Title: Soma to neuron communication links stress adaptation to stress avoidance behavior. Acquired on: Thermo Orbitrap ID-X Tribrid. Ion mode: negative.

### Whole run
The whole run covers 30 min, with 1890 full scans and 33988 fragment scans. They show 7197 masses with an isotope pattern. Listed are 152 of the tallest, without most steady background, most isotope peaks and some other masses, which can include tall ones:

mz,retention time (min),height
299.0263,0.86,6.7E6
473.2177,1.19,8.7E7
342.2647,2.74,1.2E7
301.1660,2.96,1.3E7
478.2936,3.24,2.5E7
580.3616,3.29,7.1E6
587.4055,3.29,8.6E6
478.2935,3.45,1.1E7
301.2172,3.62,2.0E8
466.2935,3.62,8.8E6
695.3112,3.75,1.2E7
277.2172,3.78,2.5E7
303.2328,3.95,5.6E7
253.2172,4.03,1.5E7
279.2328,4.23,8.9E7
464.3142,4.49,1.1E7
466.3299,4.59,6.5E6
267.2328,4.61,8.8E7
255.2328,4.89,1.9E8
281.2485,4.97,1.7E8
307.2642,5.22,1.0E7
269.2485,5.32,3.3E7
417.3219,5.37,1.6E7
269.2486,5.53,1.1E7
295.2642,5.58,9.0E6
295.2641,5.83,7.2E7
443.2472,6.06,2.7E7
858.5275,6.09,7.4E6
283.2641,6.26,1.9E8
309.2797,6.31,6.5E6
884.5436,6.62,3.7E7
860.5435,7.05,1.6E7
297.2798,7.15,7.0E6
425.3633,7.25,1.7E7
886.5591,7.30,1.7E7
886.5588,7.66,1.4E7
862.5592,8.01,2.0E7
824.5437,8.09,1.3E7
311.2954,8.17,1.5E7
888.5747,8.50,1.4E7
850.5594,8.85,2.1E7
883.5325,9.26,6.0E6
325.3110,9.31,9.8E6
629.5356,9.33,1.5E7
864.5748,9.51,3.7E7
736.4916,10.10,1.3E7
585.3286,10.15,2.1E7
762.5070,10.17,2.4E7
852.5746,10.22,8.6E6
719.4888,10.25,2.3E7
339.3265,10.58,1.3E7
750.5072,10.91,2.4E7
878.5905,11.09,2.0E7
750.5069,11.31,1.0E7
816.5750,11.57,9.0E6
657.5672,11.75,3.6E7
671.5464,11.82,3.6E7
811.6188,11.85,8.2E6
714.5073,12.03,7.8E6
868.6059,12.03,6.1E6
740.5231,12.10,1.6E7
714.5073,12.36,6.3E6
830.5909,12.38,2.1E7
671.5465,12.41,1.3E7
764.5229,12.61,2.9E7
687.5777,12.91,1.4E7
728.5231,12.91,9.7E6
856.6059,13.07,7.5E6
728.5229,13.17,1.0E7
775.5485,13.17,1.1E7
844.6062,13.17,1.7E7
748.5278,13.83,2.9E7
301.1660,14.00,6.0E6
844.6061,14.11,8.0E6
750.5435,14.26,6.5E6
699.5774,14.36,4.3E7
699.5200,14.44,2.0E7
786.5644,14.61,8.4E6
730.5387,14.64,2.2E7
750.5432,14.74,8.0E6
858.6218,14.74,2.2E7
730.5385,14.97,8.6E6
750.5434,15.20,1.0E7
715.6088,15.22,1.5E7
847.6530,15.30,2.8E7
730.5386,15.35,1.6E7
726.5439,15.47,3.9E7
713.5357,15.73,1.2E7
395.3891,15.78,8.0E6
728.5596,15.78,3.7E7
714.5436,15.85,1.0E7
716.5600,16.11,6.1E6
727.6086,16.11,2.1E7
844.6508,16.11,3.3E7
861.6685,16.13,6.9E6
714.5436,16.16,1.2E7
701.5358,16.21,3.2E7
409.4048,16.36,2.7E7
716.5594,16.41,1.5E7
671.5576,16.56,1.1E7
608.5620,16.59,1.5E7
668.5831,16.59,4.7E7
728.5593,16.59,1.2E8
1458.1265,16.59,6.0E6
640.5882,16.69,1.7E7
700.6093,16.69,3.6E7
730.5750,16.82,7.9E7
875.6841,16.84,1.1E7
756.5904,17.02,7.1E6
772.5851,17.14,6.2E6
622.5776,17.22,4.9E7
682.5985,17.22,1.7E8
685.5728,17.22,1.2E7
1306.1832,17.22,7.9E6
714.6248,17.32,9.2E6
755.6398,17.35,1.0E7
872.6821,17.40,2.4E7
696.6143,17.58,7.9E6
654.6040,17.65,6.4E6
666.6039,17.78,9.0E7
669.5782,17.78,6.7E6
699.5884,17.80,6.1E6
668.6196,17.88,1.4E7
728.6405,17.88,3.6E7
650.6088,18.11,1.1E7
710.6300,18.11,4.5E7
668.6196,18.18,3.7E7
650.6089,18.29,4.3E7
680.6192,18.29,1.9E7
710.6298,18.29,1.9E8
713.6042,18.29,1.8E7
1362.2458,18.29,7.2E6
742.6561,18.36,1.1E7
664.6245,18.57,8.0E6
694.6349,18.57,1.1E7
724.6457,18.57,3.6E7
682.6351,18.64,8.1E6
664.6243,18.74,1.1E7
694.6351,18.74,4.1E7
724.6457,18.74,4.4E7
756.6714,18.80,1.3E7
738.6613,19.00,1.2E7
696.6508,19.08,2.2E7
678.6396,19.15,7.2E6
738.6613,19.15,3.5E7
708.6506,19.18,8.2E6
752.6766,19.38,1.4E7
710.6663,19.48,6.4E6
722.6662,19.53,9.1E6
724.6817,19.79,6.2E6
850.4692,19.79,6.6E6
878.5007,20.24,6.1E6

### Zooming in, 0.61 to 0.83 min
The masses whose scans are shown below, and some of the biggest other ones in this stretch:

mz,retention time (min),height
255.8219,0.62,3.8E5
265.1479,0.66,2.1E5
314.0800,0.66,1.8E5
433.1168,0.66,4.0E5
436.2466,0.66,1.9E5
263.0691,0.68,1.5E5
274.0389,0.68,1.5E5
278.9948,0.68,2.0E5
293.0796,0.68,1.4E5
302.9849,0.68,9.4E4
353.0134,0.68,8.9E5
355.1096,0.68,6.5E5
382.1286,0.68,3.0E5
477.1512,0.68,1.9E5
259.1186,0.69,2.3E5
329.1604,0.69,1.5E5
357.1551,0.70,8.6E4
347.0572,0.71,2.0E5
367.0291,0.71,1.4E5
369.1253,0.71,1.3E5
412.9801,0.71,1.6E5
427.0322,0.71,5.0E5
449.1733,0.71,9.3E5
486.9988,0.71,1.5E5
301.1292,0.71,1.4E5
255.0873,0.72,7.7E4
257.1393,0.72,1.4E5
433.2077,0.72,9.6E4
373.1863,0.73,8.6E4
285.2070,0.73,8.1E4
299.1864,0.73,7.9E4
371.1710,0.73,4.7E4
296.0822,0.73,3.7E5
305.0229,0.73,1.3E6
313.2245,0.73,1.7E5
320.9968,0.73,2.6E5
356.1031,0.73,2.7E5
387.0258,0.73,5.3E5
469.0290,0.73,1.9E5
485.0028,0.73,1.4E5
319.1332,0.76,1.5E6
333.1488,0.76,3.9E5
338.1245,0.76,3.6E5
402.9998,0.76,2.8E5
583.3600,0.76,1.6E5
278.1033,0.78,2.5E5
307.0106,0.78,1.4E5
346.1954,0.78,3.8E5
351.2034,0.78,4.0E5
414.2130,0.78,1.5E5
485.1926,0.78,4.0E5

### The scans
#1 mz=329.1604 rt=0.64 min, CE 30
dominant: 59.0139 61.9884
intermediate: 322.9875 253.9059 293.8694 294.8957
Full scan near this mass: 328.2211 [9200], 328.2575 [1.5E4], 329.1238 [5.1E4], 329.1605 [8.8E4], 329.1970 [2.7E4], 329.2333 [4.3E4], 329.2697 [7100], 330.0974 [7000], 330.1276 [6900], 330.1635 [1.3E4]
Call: Composition C16H25O7-; not identified further. This scan alone may not settle the call. Some main peaks are unassigned, so the spectrum may be mixed. The spectrum may be mixed.

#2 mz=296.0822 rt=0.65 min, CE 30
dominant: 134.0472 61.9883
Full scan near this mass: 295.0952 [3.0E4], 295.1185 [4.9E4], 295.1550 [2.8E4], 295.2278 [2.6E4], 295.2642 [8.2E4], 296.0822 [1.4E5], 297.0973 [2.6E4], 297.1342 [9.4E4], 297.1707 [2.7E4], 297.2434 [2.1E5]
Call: Ion formula probably C11H14N5O3S-. This scan alone may not settle the call. (p = 0.80).
Peaks: 134.0472 C5H4N5- (C6H10O3S lost)

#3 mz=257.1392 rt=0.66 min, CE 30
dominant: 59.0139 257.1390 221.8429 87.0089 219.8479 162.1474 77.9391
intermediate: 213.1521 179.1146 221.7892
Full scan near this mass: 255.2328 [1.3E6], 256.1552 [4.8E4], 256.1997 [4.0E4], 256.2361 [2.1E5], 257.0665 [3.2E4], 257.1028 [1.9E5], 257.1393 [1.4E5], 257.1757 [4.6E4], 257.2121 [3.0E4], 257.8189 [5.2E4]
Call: Composition C13H21O5-; not identified further. This scan alone may not settle the call. The spectrum may be mixed.

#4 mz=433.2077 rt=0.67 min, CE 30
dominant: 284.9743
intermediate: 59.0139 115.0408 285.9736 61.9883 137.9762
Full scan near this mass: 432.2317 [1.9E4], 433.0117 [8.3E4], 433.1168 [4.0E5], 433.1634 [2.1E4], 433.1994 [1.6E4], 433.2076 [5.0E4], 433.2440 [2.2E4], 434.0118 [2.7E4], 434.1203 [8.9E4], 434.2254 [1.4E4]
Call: Ion formula probably C20H33O10-. This scan alone may not settle the call. Some main peaks are unassigned, so the spectrum may be mixed. The spectrum may be mixed.

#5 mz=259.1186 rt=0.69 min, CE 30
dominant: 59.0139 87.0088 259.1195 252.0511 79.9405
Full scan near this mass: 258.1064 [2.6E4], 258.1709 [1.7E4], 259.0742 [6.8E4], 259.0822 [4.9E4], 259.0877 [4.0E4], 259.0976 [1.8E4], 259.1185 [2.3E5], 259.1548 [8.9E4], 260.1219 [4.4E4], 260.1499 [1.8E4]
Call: Likely formula C12H20O6 ([M-H]-, ion C12H19O6-). (p = 0.73) The spectrum may be mixed.
Peaks: 59.0139 C2H3O2-; 87.0088 C3H3O3- (C9H16O3 lost); 259.1195 precursor

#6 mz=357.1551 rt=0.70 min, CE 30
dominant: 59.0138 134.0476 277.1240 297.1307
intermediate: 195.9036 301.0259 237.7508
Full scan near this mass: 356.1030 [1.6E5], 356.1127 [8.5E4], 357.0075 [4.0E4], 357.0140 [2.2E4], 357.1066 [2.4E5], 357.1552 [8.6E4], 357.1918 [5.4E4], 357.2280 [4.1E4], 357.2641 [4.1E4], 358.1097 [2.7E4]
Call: Ion formula probably C17H25O8-. This scan alone may not settle the call. Some main peaks are unassigned, so the spectrum may be mixed. The spectrum may be mixed.

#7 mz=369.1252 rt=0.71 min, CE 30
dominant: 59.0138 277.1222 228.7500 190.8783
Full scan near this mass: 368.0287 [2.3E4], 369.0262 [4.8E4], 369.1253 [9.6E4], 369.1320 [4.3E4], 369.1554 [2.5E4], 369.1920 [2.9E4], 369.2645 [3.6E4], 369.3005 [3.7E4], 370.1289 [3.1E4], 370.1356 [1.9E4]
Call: Likely formula C14H26N2O5S ([M+Cl]-, ion C14H26ClN2O5S-). This ion alone may not settle the call. (p = 0.92).
Peaks: 59.0138 C2H3O2-; 277.1222 C11H21N2O4S- (C3H5ClO lost)

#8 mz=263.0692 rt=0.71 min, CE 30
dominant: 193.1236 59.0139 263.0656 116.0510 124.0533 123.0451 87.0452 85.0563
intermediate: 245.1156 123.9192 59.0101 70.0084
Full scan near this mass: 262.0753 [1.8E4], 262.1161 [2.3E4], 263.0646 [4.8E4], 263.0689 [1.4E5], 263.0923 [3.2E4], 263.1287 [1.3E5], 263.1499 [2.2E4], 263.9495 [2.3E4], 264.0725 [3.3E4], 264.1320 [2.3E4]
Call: No confident formula. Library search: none. The spectrum may be mixed.

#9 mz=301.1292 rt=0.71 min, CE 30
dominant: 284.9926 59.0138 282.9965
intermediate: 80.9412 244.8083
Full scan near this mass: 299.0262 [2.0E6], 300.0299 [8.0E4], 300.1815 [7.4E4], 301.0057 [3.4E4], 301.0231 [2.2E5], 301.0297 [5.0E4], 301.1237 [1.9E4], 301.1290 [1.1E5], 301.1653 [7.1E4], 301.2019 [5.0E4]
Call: Ion formula probably C14H21O7-. This scan alone may not settle the call. The spectrum may be mixed.

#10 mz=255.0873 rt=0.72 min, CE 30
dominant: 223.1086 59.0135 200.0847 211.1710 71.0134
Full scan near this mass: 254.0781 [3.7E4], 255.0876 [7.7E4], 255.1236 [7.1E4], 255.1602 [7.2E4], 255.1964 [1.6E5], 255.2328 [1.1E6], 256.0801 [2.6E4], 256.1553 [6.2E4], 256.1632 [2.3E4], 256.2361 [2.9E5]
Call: Ion formula probably C12H15O6-. The spectrum may be mixed.

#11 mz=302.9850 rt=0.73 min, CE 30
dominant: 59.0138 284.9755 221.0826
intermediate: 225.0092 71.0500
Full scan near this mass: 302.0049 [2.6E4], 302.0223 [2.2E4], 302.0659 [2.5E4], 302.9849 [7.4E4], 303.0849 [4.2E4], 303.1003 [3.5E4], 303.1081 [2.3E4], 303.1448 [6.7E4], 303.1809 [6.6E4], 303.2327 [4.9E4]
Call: Losses from the precursor: H2O to 284.9755. No confident formula. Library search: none. The spectrum may be mixed.

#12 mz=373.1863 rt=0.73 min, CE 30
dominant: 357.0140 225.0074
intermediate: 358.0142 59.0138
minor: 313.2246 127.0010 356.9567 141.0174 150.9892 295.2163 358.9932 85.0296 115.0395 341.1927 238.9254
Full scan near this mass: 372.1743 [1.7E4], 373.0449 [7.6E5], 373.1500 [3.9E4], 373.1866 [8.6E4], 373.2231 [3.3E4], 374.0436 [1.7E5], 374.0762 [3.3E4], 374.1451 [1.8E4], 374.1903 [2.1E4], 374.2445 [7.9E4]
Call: Ion formula probably C18H29O8-. This scan alone may not settle the call. Some main peaks are unassigned, so the spectrum may be mixed. The spectrum may be mixed.

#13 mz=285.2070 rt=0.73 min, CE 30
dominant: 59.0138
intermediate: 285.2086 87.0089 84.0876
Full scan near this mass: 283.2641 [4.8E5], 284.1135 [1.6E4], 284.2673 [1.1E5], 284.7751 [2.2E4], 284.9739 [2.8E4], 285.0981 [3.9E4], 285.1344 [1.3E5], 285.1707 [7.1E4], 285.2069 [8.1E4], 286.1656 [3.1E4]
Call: Likely formula C16H30O4 ([M-H]-, ion C16H29O4-). (p = 0.78) The spectrum may be mixed.
Peaks: 59.0138 C2H3O2-; 87.0089 C3H3O3- (C13H26O lost); 285.2086 precursor

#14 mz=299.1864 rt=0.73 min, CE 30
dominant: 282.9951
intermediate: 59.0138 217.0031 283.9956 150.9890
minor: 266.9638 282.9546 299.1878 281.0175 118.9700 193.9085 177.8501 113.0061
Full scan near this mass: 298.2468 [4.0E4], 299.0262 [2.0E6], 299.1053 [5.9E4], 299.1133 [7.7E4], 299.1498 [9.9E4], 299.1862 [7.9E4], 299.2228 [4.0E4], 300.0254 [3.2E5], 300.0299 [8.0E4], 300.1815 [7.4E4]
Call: Ion formula probably C16H27O5-. This scan alone may not settle the call. The spectrum may be mixed.

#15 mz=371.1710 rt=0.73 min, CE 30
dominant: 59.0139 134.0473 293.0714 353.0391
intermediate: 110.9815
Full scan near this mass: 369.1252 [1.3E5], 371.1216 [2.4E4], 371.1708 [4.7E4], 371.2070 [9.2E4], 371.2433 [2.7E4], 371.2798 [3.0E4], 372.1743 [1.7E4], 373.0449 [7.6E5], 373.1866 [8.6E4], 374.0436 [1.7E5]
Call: Ion formula probably C18H27O8-. This scan alone may not settle the call. Some main peaks are unassigned, so the spectrum may be mixed. The spectrum may be mixed.

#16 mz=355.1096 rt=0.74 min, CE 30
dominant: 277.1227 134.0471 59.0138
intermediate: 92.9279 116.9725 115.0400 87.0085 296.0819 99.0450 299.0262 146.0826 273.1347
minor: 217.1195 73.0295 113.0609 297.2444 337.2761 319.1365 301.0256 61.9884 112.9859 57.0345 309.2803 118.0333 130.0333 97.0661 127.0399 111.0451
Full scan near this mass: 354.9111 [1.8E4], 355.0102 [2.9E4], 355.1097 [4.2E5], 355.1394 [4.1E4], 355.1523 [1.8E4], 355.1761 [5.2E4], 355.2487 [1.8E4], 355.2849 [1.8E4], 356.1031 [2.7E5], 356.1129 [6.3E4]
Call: Likely formula C13H24N2O5S ([M+Cl]-, ion C13H24ClN2O5S-). (p = 0.93). Likely class: Carboxylic acids and derivatives. This ion alone may not settle the call.
Peaks: 59.0138 C2H3O2-; 73.0295 C3H5O2-; 87.0085 C3H3O3-; 99.0450 C5H7O2-; 113.0609 C6H9O2-; 115.0400 C5H7O3-; 146.0826 C6H12NO3-; 217.1195 C9H17N2O4- (C4H7ClOS lost); 277.1227 C11H21N2O4S- (C2H3ClO lost)

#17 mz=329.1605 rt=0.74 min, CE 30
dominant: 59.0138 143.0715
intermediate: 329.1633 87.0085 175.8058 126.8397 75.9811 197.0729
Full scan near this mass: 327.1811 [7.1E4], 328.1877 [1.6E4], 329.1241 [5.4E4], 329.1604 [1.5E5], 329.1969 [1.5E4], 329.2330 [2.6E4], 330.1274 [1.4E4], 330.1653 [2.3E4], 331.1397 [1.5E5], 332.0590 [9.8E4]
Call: Ion formula probably C16H25O7-. This scan alone may not settle the call. (p = 0.79).
Peaks: 59.0138 C2H3O2-; 87.0085 C3H3O3-; 143.0715 C7H11O3- (C9H14O4 lost); 329.1633 precursor

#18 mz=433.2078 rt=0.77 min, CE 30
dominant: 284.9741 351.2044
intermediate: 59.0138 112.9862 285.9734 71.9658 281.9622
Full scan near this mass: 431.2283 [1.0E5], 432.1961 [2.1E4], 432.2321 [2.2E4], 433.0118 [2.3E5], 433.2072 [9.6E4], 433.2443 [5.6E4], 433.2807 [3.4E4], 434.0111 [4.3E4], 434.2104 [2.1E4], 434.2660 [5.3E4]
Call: Ion formula probably C20H33O10-. This scan alone may not settle the call. Some main peaks are unassigned, so the spectrum may be mixed. The spectrum may be mixed.

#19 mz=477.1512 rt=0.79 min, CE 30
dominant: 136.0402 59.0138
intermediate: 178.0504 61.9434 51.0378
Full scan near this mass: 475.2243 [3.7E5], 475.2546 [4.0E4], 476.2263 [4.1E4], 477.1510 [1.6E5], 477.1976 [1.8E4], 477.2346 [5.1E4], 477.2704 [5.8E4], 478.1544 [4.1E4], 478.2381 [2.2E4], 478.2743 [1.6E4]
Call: Formula candidates: C22H25N2O10- 0.72. If right, neutral C22H26N2O10, [M-H]-. Under C22H25N2O10-: fragment formulas: 178.0504 C9H8NO3-, 136.0402 C7H6NO2-, 59.0138 C2H3O2-. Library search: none.

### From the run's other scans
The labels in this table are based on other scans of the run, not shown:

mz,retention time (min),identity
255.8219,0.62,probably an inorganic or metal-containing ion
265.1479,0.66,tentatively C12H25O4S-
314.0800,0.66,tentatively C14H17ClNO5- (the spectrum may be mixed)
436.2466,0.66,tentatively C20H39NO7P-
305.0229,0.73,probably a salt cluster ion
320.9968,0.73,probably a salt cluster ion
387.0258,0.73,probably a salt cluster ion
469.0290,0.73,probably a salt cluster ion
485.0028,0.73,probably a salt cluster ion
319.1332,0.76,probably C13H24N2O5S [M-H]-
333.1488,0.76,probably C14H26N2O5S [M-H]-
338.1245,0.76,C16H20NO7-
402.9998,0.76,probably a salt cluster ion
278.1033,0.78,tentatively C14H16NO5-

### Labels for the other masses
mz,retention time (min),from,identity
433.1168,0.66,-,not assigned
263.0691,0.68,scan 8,not assigned
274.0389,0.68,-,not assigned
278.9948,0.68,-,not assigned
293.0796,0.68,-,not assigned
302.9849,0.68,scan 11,not assigned
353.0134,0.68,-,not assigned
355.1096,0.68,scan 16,probably C13H24N2O5S [M+Cl]-
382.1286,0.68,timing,probably [M+NO3]- of the molecule that gives 355.1096 (C13H24N2O5S)
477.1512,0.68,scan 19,not assigned
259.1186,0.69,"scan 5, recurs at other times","probably C12H20O6 [M-H]- (the spectrum may be mixed) (perhaps background, or a peak's tail)"
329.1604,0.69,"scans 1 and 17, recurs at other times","probably C16H25O7- (the spectrum may be mixed) (perhaps background, or a peak's tail)"
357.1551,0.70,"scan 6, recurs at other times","tentatively C17H25O8- (the spectrum may be mixed) (perhaps background, or a peak's tail)"
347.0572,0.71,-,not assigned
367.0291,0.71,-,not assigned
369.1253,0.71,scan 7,probably C14H26N2O5S [M+Cl]-
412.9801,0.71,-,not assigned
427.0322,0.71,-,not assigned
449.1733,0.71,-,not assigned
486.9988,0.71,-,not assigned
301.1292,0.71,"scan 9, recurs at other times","tentatively C14H21O7- (the spectrum may be mixed) (perhaps background, or a peak's tail)"
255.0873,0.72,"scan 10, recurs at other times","tentatively C12H15O6- (the spectrum may be mixed) (perhaps background, or a peak's tail)"
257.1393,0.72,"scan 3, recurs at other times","probably C13H21O5- (the spectrum may be mixed) (perhaps background, or a peak's tail)"
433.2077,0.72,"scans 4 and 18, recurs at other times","tentatively C20H33O10- (the spectrum may be mixed) (perhaps background, or a peak's tail)"
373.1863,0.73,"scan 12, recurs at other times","tentatively C18H29O8- (the spectrum may be mixed) (perhaps background, or a peak's tail)"
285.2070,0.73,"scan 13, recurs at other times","probably C16H30O4 [M-H]- (the spectrum may be mixed) (perhaps background, or a peak's tail)"
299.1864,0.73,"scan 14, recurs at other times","tentatively C16H27O5- (the spectrum may be mixed) (perhaps background, or a peak's tail)"
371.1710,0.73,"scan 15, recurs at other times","tentatively C18H27O8- (the spectrum may be mixed) (perhaps background, or a peak's tail)"
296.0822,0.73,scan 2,tentatively C11H14N5O3S-
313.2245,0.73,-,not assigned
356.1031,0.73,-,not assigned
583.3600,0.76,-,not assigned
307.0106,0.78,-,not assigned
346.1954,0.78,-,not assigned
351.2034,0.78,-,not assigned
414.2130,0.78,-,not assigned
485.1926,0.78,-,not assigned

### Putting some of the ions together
- At 0.68 min, 2 masses probably come from one molecule, C13H24N2O5S: 355.1096 [M+Cl]- and 382.1286 [M+NO3]-.